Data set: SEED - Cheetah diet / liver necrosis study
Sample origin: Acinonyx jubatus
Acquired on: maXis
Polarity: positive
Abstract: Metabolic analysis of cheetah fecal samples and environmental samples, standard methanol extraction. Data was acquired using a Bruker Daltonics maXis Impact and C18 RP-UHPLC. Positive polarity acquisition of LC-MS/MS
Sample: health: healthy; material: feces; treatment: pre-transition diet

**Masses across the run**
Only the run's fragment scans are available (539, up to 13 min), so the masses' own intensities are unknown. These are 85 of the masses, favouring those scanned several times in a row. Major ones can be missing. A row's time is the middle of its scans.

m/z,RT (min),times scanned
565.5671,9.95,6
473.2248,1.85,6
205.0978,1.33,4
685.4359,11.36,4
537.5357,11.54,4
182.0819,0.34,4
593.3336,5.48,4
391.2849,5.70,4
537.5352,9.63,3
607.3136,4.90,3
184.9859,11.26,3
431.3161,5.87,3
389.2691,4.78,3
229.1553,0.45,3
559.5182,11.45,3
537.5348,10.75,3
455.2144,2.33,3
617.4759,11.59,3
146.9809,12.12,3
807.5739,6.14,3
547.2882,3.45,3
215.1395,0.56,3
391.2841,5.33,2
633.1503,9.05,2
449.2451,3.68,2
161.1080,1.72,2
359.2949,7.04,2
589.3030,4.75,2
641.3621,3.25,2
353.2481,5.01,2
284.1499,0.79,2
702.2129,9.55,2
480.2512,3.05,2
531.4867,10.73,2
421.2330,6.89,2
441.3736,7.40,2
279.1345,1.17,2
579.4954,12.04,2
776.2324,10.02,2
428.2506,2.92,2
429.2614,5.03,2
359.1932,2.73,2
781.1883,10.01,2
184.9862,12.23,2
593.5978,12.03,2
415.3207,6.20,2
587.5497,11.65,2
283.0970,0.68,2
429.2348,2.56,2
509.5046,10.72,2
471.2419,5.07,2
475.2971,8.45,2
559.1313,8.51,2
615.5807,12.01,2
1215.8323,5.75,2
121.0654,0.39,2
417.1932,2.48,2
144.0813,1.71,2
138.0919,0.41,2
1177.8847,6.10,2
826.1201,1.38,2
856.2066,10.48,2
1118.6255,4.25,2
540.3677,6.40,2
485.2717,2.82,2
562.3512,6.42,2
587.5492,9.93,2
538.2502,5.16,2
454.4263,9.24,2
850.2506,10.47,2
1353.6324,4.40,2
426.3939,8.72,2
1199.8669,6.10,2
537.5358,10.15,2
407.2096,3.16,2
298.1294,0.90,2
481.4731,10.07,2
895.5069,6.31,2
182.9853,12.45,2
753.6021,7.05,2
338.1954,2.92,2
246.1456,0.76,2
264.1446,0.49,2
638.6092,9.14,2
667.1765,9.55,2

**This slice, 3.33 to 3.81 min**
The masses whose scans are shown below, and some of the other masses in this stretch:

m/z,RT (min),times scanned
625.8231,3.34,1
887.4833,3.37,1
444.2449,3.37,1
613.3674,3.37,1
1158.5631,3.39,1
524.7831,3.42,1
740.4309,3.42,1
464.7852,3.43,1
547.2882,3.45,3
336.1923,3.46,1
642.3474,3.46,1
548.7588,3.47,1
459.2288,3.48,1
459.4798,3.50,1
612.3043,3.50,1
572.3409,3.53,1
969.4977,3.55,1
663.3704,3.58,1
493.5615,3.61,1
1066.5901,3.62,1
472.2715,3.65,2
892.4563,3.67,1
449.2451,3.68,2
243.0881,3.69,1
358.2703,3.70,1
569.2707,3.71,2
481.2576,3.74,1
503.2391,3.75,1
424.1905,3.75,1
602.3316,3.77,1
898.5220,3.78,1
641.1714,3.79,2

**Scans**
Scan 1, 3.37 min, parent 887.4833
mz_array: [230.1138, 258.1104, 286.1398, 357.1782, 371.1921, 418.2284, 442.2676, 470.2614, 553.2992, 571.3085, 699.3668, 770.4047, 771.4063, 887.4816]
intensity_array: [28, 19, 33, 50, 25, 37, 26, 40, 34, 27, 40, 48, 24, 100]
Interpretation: Best ion formula, uncertain: C38H67N10O14+.
Assigned peaks:
m/z 887.4816 C38H67N10O14+ precursor
m/z 770.4047 C33H56N9O12+ (C5H11NO2 lost)
m/z 230.1138 C9H16N3O4+

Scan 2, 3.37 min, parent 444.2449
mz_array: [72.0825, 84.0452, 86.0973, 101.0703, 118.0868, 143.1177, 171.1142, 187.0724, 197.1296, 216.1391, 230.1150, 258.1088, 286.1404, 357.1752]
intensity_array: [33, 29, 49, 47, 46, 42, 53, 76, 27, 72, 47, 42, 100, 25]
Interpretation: Small ions: 118.0868 C5H12NO2+, 101.0703 C4H9N2O+, 86.0973 C5H12N+, 84.0452 C4H6NO+. Possible markers: 86.0973 (leucine or isoleucine immonium), 84.0452 (glutamate or glutamine fragment).

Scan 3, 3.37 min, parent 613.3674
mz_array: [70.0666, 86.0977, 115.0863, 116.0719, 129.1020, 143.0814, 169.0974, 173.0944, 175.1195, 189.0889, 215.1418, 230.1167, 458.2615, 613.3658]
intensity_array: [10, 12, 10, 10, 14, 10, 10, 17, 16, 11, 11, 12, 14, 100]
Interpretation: Ion C27H49N8O8+, likely [M+H]+ of C27H48N8O8; structure open. Likely class: Polypeptides. A better scan would help confirm this.
Assigned peaks:
m/z 613.3658 C27H49N8O8+ precursor
m/z 458.2615 C20H36N5O7+ (C7H13N3O lost)
m/z 230.1167 C10H12N7+
m/z 215.1418 C13H17N3+•
m/z 175.1195 C6H15N4O2+
m/z 173.0944 C10H11N3+•
m/z 169.0974 C8H13N2O2+
m/z 143.0814 C6H11N2O2+
m/z 129.1020 C6H13N2O+
m/z 116.0719 C5H10NO2+
m/z 115.0863 C5H11N2O+
m/z 86.0977 C5H12N+

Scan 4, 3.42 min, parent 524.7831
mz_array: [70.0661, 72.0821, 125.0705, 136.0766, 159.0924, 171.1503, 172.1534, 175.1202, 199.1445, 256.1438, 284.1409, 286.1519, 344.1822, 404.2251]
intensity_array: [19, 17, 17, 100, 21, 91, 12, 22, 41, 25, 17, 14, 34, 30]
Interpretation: Small ions: 159.0924 C10H11N2+, 136.0766 C8H10NO+, 72.0821 C4H10N+, 70.0661 C4H8N+. Possible markers: 159.0924 (tryptophan immonium), 136.0766 (tyrosine immonium), 70.0661 (proline immonium).

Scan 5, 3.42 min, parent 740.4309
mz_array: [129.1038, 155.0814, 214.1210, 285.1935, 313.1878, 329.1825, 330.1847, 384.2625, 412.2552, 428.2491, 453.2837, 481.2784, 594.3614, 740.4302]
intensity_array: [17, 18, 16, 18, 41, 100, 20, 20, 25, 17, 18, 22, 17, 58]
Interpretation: Small ions: 129.1038 C6H13N2O+.

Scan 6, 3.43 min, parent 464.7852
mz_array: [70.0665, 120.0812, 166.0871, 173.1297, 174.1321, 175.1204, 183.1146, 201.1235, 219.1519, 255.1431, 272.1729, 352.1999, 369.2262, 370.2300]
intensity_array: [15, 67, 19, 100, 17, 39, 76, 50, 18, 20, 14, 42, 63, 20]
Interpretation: Small ions: 120.0812 C8H10N+. Possible markers: 120.0812 (phenylalanine immonium).

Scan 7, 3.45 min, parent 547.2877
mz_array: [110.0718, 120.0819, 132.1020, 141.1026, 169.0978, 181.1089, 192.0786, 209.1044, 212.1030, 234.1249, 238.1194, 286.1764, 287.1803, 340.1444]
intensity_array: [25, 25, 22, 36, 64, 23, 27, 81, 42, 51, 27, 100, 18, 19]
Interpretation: Best ion formula, uncertain: C26H39N6O7+.
Assigned peaks:
m/z 340.1444 C19H20N2O4+•
m/z 286.1764 C13H24N3O4+
m/z 238.1194 C11H16N3O3+
m/z 234.1249 C12H16N3O2+
m/z 212.1030 C9H14N3O3+
m/z 209.1044 C9H13N4O2+
m/z 192.0786 C9H10N3O2+
m/z 169.0978 C8H13N2O2+
m/z 141.1026 C7H13N2O+
m/z 132.1020 C6H14NO2+
m/z 120.0819 C8H10N+
m/z 110.0718 C5H8N3+

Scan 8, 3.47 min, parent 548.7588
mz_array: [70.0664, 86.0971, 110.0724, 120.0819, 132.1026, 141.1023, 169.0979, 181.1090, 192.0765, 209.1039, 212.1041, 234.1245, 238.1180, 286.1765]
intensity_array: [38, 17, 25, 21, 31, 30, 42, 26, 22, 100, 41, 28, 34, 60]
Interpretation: Small ions: 120.0819 C8H10N+, 86.0971 C5H12N+, 70.0664 C4H8N+. Possible markers: 120.0819 (phenylalanine immonium), 86.0971 (leucine or isoleucine immonium), 70.0664 (proline immonium).

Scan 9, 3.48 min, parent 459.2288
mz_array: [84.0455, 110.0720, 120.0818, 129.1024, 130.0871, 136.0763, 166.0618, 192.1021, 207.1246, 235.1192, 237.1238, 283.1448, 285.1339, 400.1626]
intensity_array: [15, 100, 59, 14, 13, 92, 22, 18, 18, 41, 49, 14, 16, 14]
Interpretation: Small ions: 130.0871 C6H12NO2+, 120.0818 C8H10N+, 84.0455 C4H6NO+. Possible markers: 120.0818 (phenylalanine immonium).

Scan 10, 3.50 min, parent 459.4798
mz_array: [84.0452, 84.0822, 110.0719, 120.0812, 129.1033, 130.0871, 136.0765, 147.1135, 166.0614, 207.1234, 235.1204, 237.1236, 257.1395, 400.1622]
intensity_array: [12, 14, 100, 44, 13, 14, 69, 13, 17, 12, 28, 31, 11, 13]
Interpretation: Small ions: 130.0871 C6H12NO2+, 129.1033 C6H13N2O+, 120.0812 C8H10N+, 84.0452 C4H6NO+. Possible markers: 120.0812 (phenylalanine immonium).

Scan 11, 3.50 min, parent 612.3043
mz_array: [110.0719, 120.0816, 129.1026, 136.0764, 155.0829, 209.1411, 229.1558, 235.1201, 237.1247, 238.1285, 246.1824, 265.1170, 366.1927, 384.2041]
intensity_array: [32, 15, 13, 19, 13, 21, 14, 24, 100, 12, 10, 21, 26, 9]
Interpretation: Small ions: 120.0816 C8H10N+.

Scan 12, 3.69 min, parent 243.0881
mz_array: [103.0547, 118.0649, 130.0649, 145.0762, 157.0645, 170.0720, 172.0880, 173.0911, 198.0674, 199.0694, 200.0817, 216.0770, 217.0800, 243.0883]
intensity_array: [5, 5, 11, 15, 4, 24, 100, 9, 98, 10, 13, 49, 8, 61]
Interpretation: [M+H]+ of lumichrome (C12H10N4O2); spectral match. Cc1cc2nc3[nH]c(=O)[nH]c(=O)c3nc2cc1C. (Organoheterocyclic compounds > Pteridines and derivatives).
Assigned peaks:
m/z 243.0883 C12H11N4O2+ precursor
m/z 216.0770 C11H10N3O2+ (HCN lost)
m/z 200.0817 C11H10N3O+ (HNCO lost)
m/z 198.0674 C11H8N3O+ (CH3NO lost)
m/z 172.0880 C10H10N3+ (C2HNO2 lost)
m/z 170.0720 C10H8N3+ (C2H3NO2 lost)
m/z 145.0762 C9H9N2+ (C3H2N2O2 lost)
m/z 130.0649 C9H8N+ (C3H3N3O2 lost)
m/z 118.0649 C8H8N+ (C4H3N3O2 lost)
m/z 103.0547 C8H7+ (C4H4N4O2 lost)

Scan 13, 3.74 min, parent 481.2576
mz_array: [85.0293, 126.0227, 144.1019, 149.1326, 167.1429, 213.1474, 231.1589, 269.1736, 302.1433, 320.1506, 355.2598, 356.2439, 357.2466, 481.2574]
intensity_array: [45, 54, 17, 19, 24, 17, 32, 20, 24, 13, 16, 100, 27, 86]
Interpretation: Ion C21H41N2O8S+, likely [M+H]+ of C21H40N2O8S; structure open. Likely class: Fatty Acyls.
Chance of each structure for C21H40N2O8S [M+H]+:
C[N+](C)(C)CC(CC(=O)[O-])OC(=O)CCCCCCCCCCC(=O)NCCS(=O)(=O)O (in silico): 0.22
other: 0.78
Assigned peaks:
m/z 481.2574 C21H41N2O8S+ precursor
m/z 356.2439 C19H34NO5+ (C2H7NO3S lost)
m/z 355.2598 C19H35N2O4+ (C2H6O4S lost)
m/z 302.1433 C14H24NO4S+ (C7H17NO4 lost)
m/z 269.1736 C10H25N2O6+
m/z 231.1589 C12H23O4+
m/z 167.1429 C11H19O+
m/z 149.1326 C11H17+
m/z 144.1019 C7H14NO2+
m/z 126.0227 C2H8NO3S+
m/z 85.0293 C4H5O2+

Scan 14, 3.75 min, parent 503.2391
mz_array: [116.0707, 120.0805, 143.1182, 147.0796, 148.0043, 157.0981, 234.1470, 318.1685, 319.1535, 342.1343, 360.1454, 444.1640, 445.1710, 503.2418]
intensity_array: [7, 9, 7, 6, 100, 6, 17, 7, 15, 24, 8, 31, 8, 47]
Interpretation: Comes out with scan 13, and the two masses fit one molecule, C21H40N2O8S, as [M+H]+ there and [M+Na]+ here. So this ion is probably C21H40N2NaO8S+.
Chance of each structure for C21H40N2O8S [M+Na]+:
C[N+](C)(C)CC(CC(=O)[O-])OC(=O)CCCCCCCCCCC(=O)NCCS(=O)(=O)O (in silico): 0.22
other: 0.78
Assigned peaks:
m/z 503.2418 C21H40N2NaO8S+ precursor
m/z 360.1454 C14H27NNaO6S+ (C7H13NO2 lost)
m/z 342.1343 C14H25NNaO5S+ (C7H15NO3 lost)
m/z 234.1470 C12H21NNaO2+
m/z 157.0981 C7H13N2O2+
m/z 147.0796 C8H12NaO+
m/z 143.1182 C7H15N2O+
m/z 120.0805 C8H10N+
m/z 116.0707 C5H10NO2+

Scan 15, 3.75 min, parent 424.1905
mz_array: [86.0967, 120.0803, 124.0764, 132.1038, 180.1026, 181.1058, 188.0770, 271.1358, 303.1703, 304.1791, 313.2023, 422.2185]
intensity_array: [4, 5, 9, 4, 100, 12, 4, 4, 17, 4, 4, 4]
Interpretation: Candidate ion formulas, none certain: C20H30N3O5S+, score 0.16.

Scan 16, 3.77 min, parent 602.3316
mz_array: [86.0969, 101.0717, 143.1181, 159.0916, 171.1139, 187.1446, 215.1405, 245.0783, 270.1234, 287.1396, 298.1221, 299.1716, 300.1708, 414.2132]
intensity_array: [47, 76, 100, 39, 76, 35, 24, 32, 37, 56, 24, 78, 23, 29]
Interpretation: Ion C29H44N7O7+, likely [M+H]+ of C29H43N7O7; structure open.
Chance of each structure for C29H43N7O7 [M+H]+:
CC(C)CC(NC(=O)CN)C(=O)NC(CCC(N)=O)C(=O)NC(Cc1c[nH]c2ccccc12)C(=O)NC(C(=O)O)C(C)C (in silico): 0.07
CCC(C)C(NC(=O)CN)C(=O)NC(CCC(N)=O)C(=O)NC(Cc1c[nH]c2ccccc12)C(=O)NC(C(=O)O)C(C)C (in silico): 0.05
other: 0.88
Assigned peaks:
m/z 299.1716 C13H23N4O4+
m/z 287.1396 C16H19N2O3+
m/z 215.1405 C10H19N2O3+
m/z 187.1446 C9H19N2O2+
m/z 171.1139 C8H15N2O2+
m/z 159.0916 C10H11N2+
m/z 143.1181 C7H15N2O+
m/z 101.0717 C4H9N2O+
m/z 86.0969 C5H12N+

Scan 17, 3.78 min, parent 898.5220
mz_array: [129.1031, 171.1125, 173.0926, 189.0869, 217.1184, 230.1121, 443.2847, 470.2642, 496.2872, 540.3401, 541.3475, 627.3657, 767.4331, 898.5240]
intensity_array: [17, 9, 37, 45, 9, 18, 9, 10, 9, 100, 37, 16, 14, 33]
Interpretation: Small ions: 173.0926 C7H13N2O3+, 129.1031 C6H13N2O+.

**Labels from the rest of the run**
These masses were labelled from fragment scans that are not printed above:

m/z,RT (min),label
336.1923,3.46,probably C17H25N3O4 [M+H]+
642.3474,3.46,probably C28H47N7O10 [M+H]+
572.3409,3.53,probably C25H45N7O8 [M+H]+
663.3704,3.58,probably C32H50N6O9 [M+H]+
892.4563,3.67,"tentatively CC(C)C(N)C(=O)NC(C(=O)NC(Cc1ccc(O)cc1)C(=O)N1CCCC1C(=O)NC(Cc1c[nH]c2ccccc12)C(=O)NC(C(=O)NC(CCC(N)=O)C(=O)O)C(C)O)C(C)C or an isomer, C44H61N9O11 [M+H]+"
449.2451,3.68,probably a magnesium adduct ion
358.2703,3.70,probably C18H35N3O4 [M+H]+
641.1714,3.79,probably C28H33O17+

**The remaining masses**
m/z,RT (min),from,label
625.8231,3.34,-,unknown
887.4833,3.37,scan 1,tentatively C38H67N10O14+
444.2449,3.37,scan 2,unknown
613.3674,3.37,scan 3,probably C27H48N8O8 [M+H]+
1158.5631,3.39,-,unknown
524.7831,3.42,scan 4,unknown
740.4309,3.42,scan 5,unknown
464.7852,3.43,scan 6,unknown
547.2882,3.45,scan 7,tentatively C26H39N6O7+
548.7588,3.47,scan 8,unknown
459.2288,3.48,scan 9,unknown
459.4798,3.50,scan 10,unknown
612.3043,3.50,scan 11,unknown
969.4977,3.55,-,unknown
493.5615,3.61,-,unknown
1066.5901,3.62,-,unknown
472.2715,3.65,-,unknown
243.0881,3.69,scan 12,"putatively lumichrome, C12H10N4O2 [M+H]+"
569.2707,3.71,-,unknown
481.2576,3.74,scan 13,probably C21H40N2O8S [M+H]+
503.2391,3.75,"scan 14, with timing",probably [M+Na]+ of the molecule that gives 481.2576 (C21H40N2O8S)
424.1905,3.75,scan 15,unknown
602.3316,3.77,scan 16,probably C29H43N7O7 [M+H]+
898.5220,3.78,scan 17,unknown

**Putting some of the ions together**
- At 3.74 min, 2 masses probably come from one molecule, C21H40N2O8S: 481.2576 [M+H]+ and 503.2391 [M+Na]+.